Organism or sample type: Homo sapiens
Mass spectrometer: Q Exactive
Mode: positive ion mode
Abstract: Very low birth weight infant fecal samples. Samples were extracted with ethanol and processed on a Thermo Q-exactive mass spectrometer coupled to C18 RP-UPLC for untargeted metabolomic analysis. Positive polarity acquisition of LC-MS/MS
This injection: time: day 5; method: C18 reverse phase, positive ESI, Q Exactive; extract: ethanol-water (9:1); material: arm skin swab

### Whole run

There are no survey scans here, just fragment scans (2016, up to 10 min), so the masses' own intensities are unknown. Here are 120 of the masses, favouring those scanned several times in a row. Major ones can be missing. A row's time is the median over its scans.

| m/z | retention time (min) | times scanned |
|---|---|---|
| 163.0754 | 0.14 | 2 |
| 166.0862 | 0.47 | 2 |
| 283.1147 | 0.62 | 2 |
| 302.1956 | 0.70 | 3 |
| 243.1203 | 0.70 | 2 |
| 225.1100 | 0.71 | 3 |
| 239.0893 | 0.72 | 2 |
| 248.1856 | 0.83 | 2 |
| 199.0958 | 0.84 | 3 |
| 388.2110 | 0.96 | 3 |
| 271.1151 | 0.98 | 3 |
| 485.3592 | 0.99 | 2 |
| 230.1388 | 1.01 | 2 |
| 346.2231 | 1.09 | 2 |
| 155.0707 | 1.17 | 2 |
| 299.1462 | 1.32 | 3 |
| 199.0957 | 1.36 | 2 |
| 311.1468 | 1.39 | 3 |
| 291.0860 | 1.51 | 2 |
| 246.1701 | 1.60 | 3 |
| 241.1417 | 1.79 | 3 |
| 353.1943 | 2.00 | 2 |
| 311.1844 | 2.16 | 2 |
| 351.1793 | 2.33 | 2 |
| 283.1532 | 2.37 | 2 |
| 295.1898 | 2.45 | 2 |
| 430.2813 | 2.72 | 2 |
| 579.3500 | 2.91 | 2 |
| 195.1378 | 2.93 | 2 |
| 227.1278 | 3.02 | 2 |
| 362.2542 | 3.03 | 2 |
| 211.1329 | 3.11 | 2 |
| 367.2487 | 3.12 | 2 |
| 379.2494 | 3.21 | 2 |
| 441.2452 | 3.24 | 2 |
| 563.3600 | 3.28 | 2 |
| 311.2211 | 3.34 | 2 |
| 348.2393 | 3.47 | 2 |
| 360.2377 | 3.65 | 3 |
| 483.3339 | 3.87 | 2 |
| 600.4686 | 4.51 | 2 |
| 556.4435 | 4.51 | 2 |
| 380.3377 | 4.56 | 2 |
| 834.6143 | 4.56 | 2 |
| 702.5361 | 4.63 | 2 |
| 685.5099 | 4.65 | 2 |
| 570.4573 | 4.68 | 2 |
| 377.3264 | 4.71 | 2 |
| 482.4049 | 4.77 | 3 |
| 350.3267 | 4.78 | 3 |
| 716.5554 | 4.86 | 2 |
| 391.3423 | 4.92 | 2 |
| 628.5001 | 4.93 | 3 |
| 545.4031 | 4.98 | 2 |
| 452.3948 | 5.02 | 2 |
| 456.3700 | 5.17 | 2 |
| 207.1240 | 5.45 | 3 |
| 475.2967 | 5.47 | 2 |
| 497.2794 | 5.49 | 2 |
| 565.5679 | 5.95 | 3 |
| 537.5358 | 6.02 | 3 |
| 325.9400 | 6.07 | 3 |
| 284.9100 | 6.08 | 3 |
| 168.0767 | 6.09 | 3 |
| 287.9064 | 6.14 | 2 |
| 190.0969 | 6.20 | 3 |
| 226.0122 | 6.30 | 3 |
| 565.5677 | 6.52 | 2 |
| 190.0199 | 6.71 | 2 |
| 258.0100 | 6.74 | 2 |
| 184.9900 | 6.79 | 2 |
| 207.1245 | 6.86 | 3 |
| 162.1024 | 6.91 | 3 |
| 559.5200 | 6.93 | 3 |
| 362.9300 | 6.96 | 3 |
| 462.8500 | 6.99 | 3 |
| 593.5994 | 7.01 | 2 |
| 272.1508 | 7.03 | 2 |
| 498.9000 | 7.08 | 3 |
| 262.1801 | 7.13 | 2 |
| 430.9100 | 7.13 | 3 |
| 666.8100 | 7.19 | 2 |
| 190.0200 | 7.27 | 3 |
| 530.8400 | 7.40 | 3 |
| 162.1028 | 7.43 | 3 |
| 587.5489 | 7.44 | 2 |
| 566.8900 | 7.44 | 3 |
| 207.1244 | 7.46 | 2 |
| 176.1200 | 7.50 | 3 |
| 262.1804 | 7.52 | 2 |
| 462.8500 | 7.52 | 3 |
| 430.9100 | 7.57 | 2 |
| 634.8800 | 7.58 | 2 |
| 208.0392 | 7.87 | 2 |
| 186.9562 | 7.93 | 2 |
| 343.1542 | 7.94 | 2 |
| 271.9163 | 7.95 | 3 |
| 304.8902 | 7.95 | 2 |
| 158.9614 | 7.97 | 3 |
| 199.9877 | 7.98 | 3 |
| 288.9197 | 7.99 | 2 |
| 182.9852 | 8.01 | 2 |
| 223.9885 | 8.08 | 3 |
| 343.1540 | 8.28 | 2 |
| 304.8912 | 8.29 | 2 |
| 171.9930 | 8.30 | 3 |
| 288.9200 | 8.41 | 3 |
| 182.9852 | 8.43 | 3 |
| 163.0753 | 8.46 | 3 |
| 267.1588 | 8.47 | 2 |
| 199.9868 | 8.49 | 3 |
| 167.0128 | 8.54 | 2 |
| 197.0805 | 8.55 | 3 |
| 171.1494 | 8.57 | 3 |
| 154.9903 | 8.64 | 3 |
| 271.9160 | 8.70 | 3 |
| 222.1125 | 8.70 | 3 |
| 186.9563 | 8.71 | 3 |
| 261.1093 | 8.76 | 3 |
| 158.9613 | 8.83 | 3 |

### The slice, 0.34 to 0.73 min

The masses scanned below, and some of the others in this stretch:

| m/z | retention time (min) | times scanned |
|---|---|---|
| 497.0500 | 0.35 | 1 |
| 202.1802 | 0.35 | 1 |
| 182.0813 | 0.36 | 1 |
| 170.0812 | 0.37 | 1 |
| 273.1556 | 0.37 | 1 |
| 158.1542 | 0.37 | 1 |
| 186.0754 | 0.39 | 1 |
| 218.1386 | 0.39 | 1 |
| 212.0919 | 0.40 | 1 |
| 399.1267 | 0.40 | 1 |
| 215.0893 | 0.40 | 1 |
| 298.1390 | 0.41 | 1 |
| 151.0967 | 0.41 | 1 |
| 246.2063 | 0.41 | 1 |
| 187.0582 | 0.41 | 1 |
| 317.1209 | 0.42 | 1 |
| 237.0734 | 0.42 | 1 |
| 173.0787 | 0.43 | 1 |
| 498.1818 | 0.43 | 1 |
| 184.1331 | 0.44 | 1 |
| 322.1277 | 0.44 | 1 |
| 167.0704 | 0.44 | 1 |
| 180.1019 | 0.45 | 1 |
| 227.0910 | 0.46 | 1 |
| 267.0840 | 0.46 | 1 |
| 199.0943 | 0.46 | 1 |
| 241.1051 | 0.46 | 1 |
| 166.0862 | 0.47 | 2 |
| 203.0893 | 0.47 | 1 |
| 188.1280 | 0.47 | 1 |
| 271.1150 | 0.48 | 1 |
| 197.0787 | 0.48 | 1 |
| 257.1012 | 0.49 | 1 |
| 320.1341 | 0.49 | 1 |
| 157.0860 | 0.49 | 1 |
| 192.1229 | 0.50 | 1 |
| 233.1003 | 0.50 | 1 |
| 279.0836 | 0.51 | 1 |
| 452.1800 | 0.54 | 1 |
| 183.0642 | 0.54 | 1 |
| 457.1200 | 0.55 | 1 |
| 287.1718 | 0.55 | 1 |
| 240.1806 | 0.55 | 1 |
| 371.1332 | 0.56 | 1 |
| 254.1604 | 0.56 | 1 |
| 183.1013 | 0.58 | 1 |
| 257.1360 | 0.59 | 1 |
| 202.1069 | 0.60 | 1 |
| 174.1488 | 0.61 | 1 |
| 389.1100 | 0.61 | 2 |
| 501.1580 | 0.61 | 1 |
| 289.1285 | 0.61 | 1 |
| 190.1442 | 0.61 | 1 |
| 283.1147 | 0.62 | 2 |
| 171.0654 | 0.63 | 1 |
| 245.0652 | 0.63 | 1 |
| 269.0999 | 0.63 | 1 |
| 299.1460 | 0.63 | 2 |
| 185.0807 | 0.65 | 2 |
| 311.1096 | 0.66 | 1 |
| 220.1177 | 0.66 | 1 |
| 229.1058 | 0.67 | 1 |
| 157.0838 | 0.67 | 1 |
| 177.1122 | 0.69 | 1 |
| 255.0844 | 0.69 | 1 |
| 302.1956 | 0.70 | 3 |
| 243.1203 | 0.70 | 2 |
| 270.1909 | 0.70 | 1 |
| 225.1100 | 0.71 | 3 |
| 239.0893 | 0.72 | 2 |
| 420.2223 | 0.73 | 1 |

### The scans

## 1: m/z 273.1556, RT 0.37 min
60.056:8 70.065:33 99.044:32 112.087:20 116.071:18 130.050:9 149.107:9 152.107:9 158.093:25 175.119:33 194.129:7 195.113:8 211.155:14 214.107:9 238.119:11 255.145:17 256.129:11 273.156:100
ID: Likely formula C11H20N4O4 ([M+H]+, ion C11H21N4O4+). Class: Carboxylic acids and derivatives.
Assigned peaks:
- 70.065 C4H8N+
- 99.044 C5H7O2+
- 112.087 C5H10N3+
- 116.071 C5H10NO2+
- 130.050 C5H8NO3+
- 149.107 C9H13N2+
- 152.107 C9H14NO+
- 158.093 C6H12N3O2+
- 175.119 C6H15N4O2+ (loss of C5H6O2)
- 194.129 C10H16N3O+ (loss of CH5NO3)
- 195.113 C10H15N2O2+ (loss of CH6N2O2)
- 211.155 C10H19N4O+ (loss of CH2O3)
- 214.107 C10H16NO4+ (loss of CH5N3)
- 238.119 C11H16N3O3+ (loss of H2O + NH3)
- 255.145 C11H19N4O3+ (loss of H2O)
- 256.129 C11H18N3O4+ (loss of NH3)
- 273.156 C11H21N4O4+ precursor

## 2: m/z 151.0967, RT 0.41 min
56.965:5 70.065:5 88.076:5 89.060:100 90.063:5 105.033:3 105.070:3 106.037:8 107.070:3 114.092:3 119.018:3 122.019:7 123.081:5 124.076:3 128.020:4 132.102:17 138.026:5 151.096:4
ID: Tentatively Triethylene glycol, OCCOCCOCCO (C6H14O4, [M+H]+).
Assigned peaks:
- 89.060 C4H9O2+ (loss of C2H6O2)
- 151.096 C6H15O4+ precursor
Candidates for C6H14O4 [M+H]+, with the chance of each:
- Triethylene glycol, OCCOCCOCCO: 50%
- not listed: 50%

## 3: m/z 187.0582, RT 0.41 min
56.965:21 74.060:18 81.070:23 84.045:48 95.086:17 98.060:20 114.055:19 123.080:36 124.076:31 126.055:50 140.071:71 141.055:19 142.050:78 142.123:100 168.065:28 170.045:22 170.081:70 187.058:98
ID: Small ions: 142.050 C6H8NO3+, 114.055 C5H8NO2+, 84.045 C4H6NO+. Commonly read as 84.045 (glutamate or glutamine fragment), though other structures fit. No formula scored well. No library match.

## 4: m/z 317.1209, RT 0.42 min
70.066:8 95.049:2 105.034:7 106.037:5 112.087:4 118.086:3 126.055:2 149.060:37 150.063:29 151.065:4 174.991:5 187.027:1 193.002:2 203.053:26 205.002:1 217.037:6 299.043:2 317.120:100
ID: Elutes with scan 1, and the two masses fit one molecule, C11H20N4O4, as [M+H]+ there and [M+2Na-H]+ here. From this scan alone: Small ions: 118.086 C5H12NO2+, 70.066 C4H8N+. Commonly read as 70.066 (proline immonium), though other structures fit. No formula scored well. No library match.

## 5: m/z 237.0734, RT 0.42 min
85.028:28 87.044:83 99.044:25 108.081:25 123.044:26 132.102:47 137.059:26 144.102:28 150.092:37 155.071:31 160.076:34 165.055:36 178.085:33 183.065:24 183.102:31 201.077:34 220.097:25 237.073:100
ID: Small ions: 87.044 C4H7O2+, 85.028 C4H5O2+. No formula scored well. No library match.

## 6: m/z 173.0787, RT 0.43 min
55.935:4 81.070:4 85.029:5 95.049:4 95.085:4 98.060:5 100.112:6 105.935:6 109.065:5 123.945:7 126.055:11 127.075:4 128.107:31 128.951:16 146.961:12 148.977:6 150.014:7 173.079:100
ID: Elutes with scan 2, and together they fit one molecule, C6H14O4, as [M+H]+ there and [M+Na]+ here. That would make the ion C6H14NaO4+.

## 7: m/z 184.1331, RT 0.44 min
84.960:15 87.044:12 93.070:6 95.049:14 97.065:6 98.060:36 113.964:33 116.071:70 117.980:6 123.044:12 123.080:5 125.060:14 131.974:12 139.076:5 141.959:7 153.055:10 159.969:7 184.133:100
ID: Likely formula C10H17NO2 ([M+H]+, ion C10H18NO2+).
Assigned peaks:
- 87.044 C4H7O2+ (loss of C6H11N)
- 93.070 C7H9+ (loss of C3H9NO2)
- 95.049 C6H7O+ (loss of C4H11NO)
- 97.065 C6H9O+ (loss of C4H9NO)
- 98.060 C5H8NO+ (loss of C5H10O)
- 116.071 C5H10NO2+ (loss of C5H8)
- 125.060 C7H9O2+ (loss of C3H9N)
- 139.076 C8H11O2+ (loss of C2H7N)
- 184.133 C10H18NO2+ precursor

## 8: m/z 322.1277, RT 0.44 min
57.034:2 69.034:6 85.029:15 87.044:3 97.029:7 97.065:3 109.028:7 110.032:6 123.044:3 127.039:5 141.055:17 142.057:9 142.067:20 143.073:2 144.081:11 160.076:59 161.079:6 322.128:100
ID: Likely formula C16H19NO6 ([M+H]+, ion C16H20NO6+).
Assigned peaks:
- 69.034 C4H5O+
- 85.029 C4H5O2+
- 87.044 C4H7O2+
- 97.029 C5H5O2+
- 97.065 C6H9O+
- 109.028 C6H5O2+
- 123.044 C7H7O2+
- 127.039 C6H7O3+
- 141.055 C7H9O3+
- 144.081 C10H10N+
- 160.076 C10H10NO+
- 322.128 C16H20NO6+ precursor

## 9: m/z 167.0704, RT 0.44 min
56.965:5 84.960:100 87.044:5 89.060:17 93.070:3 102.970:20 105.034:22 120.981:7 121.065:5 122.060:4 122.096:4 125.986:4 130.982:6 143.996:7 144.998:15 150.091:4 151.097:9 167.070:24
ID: Likely formula C9H10O3 ([M+H]+, ion C9H11O3+). Much of the strong signal is not assigned to this ion.

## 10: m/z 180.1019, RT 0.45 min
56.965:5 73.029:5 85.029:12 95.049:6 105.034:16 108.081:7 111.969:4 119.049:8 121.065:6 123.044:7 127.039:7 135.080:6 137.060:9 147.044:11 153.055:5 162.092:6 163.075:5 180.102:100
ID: Neutral losses: NH3 to 163.075, H2O to 162.092, CH3NO to 135.080. Ranked ion formulas (unconfirmed): C10H14NO2+, score 0.84. Top candidate: [M+H]+ of C10H13NO2. Assuming C10H14NO2+: peaks explained: 163.075 C10H11O2+, 162.092 C10H12NO+, 137.060 C8H9O2+, 135.080 C9H11O+, 123.044 C7H7O2+, 121.065 C8H9O+, 119.049 C8H7O+, 108.081 C7H10N+, 105.034 C7H5O+, 95.049 C6H7O+, 85.029 C4H5O2+, 73.029 C3H5O2+. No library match.

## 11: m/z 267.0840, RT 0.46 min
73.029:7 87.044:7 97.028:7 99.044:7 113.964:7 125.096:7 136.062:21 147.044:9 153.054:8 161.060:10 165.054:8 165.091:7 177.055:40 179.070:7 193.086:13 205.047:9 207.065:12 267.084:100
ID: Small ions: 87.044 C4H7O2+, 73.029 C3H5O2+. No formula scored well. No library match.

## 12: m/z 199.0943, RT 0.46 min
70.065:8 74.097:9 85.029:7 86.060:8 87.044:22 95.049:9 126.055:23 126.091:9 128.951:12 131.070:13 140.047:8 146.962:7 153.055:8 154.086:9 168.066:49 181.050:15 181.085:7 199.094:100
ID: Neutral losses: H2O to 181.085. Small ions: 87.044 C4H7O2+, 70.065 C4H8N+. Commonly read as 70.065 (proline immonium), though other structures fit. No formula scored well. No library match.

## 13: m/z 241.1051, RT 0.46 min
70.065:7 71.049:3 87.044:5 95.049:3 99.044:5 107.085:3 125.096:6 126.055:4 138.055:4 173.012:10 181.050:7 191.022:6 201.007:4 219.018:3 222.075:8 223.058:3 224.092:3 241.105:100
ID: Small ions: 107.085 C8H11+, 87.044 C4H7O2+, 70.065 C4H8N+. Commonly read as 70.065 (proline immonium), though other structures fit. No formula scored well. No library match.

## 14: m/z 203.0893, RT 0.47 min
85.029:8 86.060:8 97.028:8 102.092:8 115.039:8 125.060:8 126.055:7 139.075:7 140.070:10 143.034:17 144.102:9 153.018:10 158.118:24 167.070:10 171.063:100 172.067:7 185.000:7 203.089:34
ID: Likely formula C7H16O5 ([M+Na]+, ion C7H16NaO5+). A better scan would help confirm this.
Assigned peaks:
- 85.029 C4H5O2+
- 97.028 C5H5O2+
- 115.039 C5H7O3+
- 125.060 C7H9O2+
- 171.063 C6H12NaO4+ (loss of CH4O)
- 203.089 C7H16NaO5+ precursor
Candidates for C7H16O5 [M+Na]+, with the chance of each:
- COC(CC(O)C(O)CO)OC (in silico): 7%
- COC(OC)C(O)C(O)C(C)O (in silico): 4%
- not listed: 89%

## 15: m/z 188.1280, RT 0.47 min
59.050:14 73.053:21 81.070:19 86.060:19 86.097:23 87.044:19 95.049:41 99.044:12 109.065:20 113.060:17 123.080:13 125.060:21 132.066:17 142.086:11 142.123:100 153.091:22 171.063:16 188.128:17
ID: Likely formula C9H17NO3 ([M+H]+, ion C9H18NO3+). Class: Carboxylic acids and derivatives.
Assigned peaks:
- 59.050 C3H7O+
- 81.070 C6H9+
- 86.060 C4H8NO+
- 86.097 C5H12N+
- 87.044 C4H7O2+
- 95.049 C6H7O+
- 99.044 C5H7O2+ (loss of C4H11NO)
- 109.065 C7H9O+
- 113.060 C6H9O2+ (loss of C3H9NO)
- 125.060 C7H9O2+
- 132.066 C5H10NO3+ (loss of C4H8)
- 142.086 C7H12NO2+ (loss of C2H6O)
- 142.123 C8H16NO+ (loss of CH2O2)
- 153.091 C9H13O2+ (loss of H2O + NH3)
- 188.128 C9H18NO3+ precursor

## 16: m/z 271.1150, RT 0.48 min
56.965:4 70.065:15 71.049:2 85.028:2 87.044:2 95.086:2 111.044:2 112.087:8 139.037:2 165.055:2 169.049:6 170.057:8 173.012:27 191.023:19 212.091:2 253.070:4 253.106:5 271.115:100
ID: Neutral losses: H2O to 253.106. Small ions: 95.086 C7H11+, 87.044 C4H7O2+, 85.028 C4H5O2+, 70.065 C4H8N+. Commonly read as 70.065 (proline immonium), though other structures fit. No formula scored well. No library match.

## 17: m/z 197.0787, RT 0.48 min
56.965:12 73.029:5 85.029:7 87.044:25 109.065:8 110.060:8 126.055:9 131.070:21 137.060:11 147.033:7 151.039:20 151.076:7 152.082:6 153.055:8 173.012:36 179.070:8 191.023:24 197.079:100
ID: Small ions: 87.044 C4H7O2+, 85.029 C4H5O2+, 73.029 C3H5O2+. No formula scored well. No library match.

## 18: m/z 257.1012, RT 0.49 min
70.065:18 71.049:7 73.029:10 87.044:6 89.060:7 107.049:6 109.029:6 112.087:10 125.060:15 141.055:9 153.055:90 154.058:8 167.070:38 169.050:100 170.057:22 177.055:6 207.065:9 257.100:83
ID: Neutral losses: C5H8O4 to 125.060. Small ions: 89.060 C4H9O2+, 87.044 C4H7O2+, 73.029 C3H5O2+, 70.065 C4H8N+. Commonly read as 70.065 (proline immonium), though other structures fit. No formula scored well. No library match.

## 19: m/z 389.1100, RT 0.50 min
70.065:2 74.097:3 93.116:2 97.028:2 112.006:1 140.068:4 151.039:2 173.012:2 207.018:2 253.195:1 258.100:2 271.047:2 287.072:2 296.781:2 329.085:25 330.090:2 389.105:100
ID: Small ions: 74.097 C4H12N+, 70.065 C4H8N+. No formula scored well. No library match.

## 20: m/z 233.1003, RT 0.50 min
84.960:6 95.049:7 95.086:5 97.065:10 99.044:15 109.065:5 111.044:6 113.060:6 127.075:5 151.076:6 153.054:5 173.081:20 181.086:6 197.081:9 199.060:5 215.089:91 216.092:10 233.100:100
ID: Tentative composition C8H18NaO6+.
Assigned peaks:
- 95.049 C6H7O+
- 95.086 C7H11+
- 97.065 C6H9O+
- 99.044 C5H7O2+
- 109.065 C7H9O+
- 111.044 C6H7O2+
- 113.060 C6H9O2+
- 127.075 C7H11O2+
- 173.081 C8H13O4+
- 215.089 C8H16NaO5+ (loss of H2O)
- 233.100 C8H18NaO6+ precursor

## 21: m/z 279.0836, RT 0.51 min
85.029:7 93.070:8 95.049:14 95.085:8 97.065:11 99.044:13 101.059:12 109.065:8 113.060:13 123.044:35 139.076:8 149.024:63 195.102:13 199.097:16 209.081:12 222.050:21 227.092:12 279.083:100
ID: Tentative composition C12H16NaO6+.
Assigned peaks:
- 85.029 C4H5O2+
- 93.070 C7H9+
- 95.049 C6H7O+
- 95.085 C7H11+
- 97.065 C6H9O+
- 99.044 C5H7O2+
- 101.059 C5H9O2+
- 109.065 C7H9O+
- 113.060 C6H9O2+
- 123.044 C7H7O2+
- 139.076 C8H11O2+
- 149.024 C8H5O3+
- 195.102 C11H15O3+ (loss of CHNaO3)
- 199.097 C10H15O4+ (loss of C2HNaO2)
- 209.081 C11H13O4+ (loss of CH3NaO2)
- 222.050 C9H11NaO5+•
- 227.092 C11H15O5+ (loss of CHNaO)
- 279.083 C12H16NaO6+ precursor
Candidates for C12H16O6 [M+Na]+, with the chance of each:
- phenylglucoside, OCC1OC(Oc2ccccc2)C(O)C(O)C1O: 25%
- 2-(hydroxymethyl)-5-(4-methoxyphenoxy)oxolane-3,4-diol, COc1ccc(OC2OC(CO)C(O)C2O)cc1: 6%
- 2-(hydroxymethyl)-5-(2-methoxyphenoxy)oxolane-3,4-diol, COc1ccccc1OC1OC(CO)C(O)C1O: 4%
- not listed: 65%

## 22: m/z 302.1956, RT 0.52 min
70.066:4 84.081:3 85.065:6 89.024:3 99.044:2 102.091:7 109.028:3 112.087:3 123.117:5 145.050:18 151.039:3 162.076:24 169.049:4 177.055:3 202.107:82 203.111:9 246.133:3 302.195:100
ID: [M+H]+ of C15H27NO5, probably CC1(C)CC(O)CC(C)(C)N1CCOC(=O)CCC(=O)O.
Assigned peaks:
- 70.066 C4H8N+
- 84.081 C5H10N+ tetrahydropyridinium (piperidine type)
- 85.065 C5H9O+
- 102.091 C5H12NO+
- 123.117 C9H15+
- 145.050 C6H9O4+ from *CCOC(=O)CCC(=O)O
- 162.076 C6H12NO4+
- 202.107 C9H16NO4+
- 302.195 C15H28NO5+ precursor
Candidates for C15H27NO5 [M+H]+, with the chance of each:
- CC1(C)CC(O)CC(C)(C)N1CCOC(=O)CCC(=O)O: 72%
- not listed: 28%

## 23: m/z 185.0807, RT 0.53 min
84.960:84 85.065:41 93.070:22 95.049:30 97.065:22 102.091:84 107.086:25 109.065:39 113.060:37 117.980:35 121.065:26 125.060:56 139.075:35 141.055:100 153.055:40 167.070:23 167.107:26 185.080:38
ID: Likely formula C9H12O4 ([M+H]+, ion C9H13O4+).
Assigned peaks:
- 85.065 C5H9O+
- 93.070 C7H9+ (loss of C2H4O4)
- 95.049 C6H7O+ (loss of C3H6O3)
- 97.065 C6H9O+ (loss of C3H4O3)
- 107.086 C8H11+ (loss of CH2O4)
- 109.065 C7H9O+ (loss of C2H4O3)
- 113.060 C6H9O2+ (loss of C3H4O2)
- 121.065 C8H9O+ (loss of CH2O2 + H2O)
- 125.060 C7H9O2+ (loss of C2H4O2)
- 139.075 C8H11O2+ (loss of CH2O2)
- 141.055 C7H9O3+ (loss of C2H4O)
- 153.055 C8H9O3+ (loss of CH4O)
- 167.070 C9H11O3+ (loss of H2O)
- 185.080 C9H13O4+ precursor

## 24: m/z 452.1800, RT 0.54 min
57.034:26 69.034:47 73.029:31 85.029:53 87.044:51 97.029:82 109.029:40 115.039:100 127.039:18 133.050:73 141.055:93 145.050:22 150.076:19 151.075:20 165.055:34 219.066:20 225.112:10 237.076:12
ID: Tentatively COc1cc(OC2OC(COC3OCC(O)(CO)C3O)C(O)C(O)C2O)ccc1O or a related isomer (C18H26O12, [M+NH4]+).
Assigned peaks:
- 57.034 C3H5O+
- 69.034 C4H5O+
- 73.029 C3H5O2+
- 85.029 C4H5O2+
- 87.044 C4H7O2+
- 97.029 C5H5O2+
- 109.029 C6H5O2+
- 115.039 C5H7O3+
- 127.039 C6H7O3+
- 133.050 C5H9O4+
- 141.055 C7H9O3+
- 145.050 C6H9O4+
- 150.076 C5H12NO4+
- 151.075 C9H11O2+
- 165.055 C9H9O3+
- 219.066 C12H11O4+
- 225.112 C12H17O4+
- 237.076 C12H13O5+
Candidates for C18H26O12 [M+NH4]+, with the chance of each:
- COc1cc(OC2OC(COC3OCC(O)(CO)C3O)C(O)C(O)C2O)ccc1O: 32%
- COc1cc(OC2OC(CO)C(O)C(O)C2OC2OCC(O)(CO)C2O)ccc1O: 5%
- not listed: 63%

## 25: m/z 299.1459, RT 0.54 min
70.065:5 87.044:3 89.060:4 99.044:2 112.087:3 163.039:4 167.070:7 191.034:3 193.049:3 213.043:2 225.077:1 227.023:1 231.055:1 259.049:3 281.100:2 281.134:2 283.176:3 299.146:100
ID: Neutral losses: H2O to 281.134. Small ions: 89.060 C4H9O2+, 87.044 C4H7O2+, 70.065 C4H8N+. Commonly read as 89.060 (polyethylene glycol unit), 70.065 (proline immonium), though other structures fit. No formula scored well. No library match.

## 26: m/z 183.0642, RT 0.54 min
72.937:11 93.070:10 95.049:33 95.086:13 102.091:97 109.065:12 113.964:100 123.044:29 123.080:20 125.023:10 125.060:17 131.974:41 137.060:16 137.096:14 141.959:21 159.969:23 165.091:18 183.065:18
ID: Composition C9H11O4+; not identified further. Much of the strong signal is not assigned to this ion.

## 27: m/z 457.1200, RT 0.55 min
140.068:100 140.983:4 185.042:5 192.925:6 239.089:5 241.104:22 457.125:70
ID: Ranked ion formulas (unconfirmed): C17H21N4O11+, score 0.26. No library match.

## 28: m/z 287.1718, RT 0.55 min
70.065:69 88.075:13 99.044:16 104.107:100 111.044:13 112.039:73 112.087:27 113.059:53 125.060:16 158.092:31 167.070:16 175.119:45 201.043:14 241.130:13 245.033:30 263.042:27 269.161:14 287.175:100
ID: Likely formula C12H22N4O4 ([M+H]+, ion C12H23N4O4+). Class: Carboxylic acids and derivatives. A better scan would help confirm this.
Assigned peaks:
- 70.065 C4H8N+
- 88.075 C4H10NO+
- 99.044 C5H7O2+
- 104.107 C5H14NO+
- 111.044 C6H7O2+
- 112.039 C5H6NO2+
- 112.087 C5H10N3+
- 113.059 C6H9O2+
- 125.060 C7H9O2+
- 158.092 C6H12N3O2+
- 167.070 C9H11O3+
- 175.119 C6H15N4O2+
- 241.130 C10H17N4O3+ (loss of C2H6O)
- 269.161 C12H21N4O3+ (loss of H2O)
Candidates for C12H22N4O4 [M+H]+, with the chance of each:
- CC(=O)CCCC(=O)NC(CCCNC(=N)N)C(=O)O (in silico): 11%
- not listed: 89%

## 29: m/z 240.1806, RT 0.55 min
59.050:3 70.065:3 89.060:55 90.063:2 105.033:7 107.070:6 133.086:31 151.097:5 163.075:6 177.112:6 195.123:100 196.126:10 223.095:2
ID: [M+NH4]+ of C10H22O5, probably 3,6,9,12-Tetraoxatetradecan-1-ol, CCOCCOCCOCCOCCO. Class: Organooxygen compounds.
Assigned peaks:
- 89.060 C4H9O2+
- 107.070 C4H11O3+ from *OCCOCCO
- 151.097 C6H15O4+ from *OCCOCCOCCO
- 177.112 C8H17O4+
- 195.123 C8H19O5+ (loss of C2H7N)
Candidates for C10H22O5 [M+NH4]+, with the chance of each:
- 3,6,9,12-Tetraoxatetradecan-1-ol, CCOCCOCCOCCOCCO: 73%
- not listed: 27%

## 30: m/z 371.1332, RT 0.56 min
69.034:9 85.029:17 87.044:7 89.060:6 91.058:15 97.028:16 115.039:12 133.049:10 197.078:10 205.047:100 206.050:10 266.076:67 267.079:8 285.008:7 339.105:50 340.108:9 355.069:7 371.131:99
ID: Tentative composition C17H23O9+. This spectrum alone may not be enough to confirm it.

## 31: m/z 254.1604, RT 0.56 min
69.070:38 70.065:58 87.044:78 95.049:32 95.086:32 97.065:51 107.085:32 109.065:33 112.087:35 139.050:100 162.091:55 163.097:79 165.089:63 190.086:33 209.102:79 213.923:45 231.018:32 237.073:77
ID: Tentative composition C10H24NO6+. A better scan would help confirm this.
Assigned peaks:
- 69.070 C5H9+
- 87.044 C4H7O2+
- 95.049 C6H7O+
- 95.086 C7H11+
- 97.065 C6H9O+
- 107.085 C8H11+
- 109.065 C7H9O+
- 163.097 C7H15O4+ (loss of C3H9NO2)
- 209.102 C8H17O6+ (loss of C2H7N)

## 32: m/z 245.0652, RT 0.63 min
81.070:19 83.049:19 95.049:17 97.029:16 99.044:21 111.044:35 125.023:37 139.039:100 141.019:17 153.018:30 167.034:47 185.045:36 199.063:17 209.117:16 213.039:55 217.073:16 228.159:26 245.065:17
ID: Tentative composition C10H13O7+.
Assigned peaks:
- 81.070 C6H9+
- 83.049 C5H7O+
- 95.049 C6H7O+
- 97.029 C5H5O2+
- 99.044 C5H7O2+
- 111.044 C6H7O2+
- 125.023 C6H5O3+
- 139.039 C7H7O3+
- 141.019 C6H5O4+
- 153.018 C7H5O4+ (loss of C3H8O3)
- 167.034 C8H7O4+ (loss of C2H6O3)
- 185.045 C8H9O5+ (loss of C2H4O2)
- 213.039 C9H9O6+ (loss of CH4O)
- 245.065 C10H13O7+ precursor

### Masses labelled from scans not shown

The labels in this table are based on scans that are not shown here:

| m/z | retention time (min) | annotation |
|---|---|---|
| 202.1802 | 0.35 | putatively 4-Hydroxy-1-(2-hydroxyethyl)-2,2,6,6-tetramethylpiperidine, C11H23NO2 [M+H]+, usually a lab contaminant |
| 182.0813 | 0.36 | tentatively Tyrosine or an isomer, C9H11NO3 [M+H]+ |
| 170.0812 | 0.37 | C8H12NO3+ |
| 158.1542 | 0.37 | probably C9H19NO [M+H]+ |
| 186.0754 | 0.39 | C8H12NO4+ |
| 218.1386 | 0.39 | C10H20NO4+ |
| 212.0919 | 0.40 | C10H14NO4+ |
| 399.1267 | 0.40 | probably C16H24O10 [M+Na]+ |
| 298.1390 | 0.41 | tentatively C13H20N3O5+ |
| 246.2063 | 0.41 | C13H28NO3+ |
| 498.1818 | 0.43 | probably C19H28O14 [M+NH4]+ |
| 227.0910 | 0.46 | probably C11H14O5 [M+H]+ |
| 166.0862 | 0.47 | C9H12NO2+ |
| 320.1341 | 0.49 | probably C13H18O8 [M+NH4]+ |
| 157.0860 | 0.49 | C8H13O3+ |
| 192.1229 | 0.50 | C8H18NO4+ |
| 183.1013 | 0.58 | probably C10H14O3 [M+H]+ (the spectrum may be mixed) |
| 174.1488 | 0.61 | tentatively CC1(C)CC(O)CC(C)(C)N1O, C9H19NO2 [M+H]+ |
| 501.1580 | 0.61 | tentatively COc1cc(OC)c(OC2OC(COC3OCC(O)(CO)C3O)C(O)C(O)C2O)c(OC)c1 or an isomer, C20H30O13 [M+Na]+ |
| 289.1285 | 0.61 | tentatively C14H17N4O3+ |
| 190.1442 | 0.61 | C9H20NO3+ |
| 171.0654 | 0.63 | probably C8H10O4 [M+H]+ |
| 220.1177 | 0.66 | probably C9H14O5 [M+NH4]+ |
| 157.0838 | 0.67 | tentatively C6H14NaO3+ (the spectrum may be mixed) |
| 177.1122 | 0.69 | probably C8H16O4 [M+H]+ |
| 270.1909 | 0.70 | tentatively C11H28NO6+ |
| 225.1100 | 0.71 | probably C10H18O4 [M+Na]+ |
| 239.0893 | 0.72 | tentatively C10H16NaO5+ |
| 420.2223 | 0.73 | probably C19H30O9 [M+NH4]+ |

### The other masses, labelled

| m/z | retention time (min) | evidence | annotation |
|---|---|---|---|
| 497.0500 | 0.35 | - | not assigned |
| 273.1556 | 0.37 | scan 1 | probably C11H20N4O4 [M+H]+ |
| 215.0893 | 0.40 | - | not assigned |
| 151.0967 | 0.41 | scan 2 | tentatively Triethylene glycol, C6H14O4 [M+H]+, usually a lab contaminant |
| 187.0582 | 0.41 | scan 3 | not assigned |
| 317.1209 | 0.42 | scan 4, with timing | probably [M+2Na-H]+ of the molecule that gives 273.1556 (C11H20N4O4) |
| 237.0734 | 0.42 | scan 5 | not assigned |
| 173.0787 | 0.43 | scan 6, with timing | probably [M+Na]+ of the molecule that gives 151.0967 (tentatively Triethylene glycol), usually a lab contaminant |
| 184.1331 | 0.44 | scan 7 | probably C10H17NO2 [M+H]+ |
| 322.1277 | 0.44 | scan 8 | probably C16H19NO6 [M+H]+ |
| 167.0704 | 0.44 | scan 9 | probably C9H10O3 [M+H]+ (the spectrum may be mixed) |
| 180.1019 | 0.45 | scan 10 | not assigned |
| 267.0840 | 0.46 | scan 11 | not assigned |
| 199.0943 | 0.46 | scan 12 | not assigned |
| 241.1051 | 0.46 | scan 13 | not assigned |
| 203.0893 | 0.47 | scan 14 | probably C7H16O5 [M+Na]+ |
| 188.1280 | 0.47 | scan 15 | probably C9H17NO3 [M+H]+ |
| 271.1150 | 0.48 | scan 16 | not assigned |
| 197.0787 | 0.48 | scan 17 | not assigned |
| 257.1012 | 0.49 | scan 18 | not assigned |
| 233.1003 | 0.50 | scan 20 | tentatively C8H18NaO6+ |
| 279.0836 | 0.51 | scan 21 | tentatively C12H16NaO6+ |
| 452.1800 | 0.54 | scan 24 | tentatively COc1cc(OC2OC(COC3OCC(O)(CO)C3O)C(O)C(O)C2O)ccc1O or an isomer, C18H26O12 [M+NH4]+ |
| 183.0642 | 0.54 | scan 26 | probably C9H11O4+ (the spectrum may be mixed) |
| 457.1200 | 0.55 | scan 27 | not assigned |
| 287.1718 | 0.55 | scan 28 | probably C12H22N4O4 [M+H]+ |
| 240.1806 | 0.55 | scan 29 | likely 3,6,9,12-Tetraoxatetradecan-1-ol, C10H22O5 [M+NH4]+, usually a lab contaminant |
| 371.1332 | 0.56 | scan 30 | tentatively C17H23O9+ |
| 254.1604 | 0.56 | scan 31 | tentatively C10H24NO6+ |
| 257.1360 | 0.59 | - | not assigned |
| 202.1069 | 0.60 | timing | probably [M+NH4]+ of the molecule that gives 185.0807 (C9H12O4) |
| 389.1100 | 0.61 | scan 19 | not assigned |
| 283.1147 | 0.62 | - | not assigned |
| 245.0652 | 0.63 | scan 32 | tentatively C10H13O7+ |
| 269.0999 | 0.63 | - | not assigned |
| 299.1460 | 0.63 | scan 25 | not assigned |
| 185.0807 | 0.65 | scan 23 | probably C9H12O4 [M+H]+ |
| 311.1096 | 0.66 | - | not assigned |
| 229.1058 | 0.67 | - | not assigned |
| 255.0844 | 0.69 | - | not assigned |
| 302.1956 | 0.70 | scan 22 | likely CC1(C)CC(O)CC(C)(C)N1CCOC(=O)CCC(=O)O, C15H27NO5 [M+H]+, usually a lab contaminant |
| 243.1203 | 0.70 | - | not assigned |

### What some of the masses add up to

- At 0.37 min, 2 masses probably come from one molecule, C11H20N4O4: 273.1556 [M+H]+ and 317.1209 [M+2Na-H]+.
- At 0.41 min, 2 masses probably come from one molecule, tentatively Triethylene glycol (C6H14O4), usually a lab contaminant: 151.0967 [M+H]+ and 173.0787 [M+Na]+.
- At 0.65 min, 2 masses probably come from one molecule, C9H12O4: 185.0807 [M+H]+ and 202.1069 [M+NH4]+.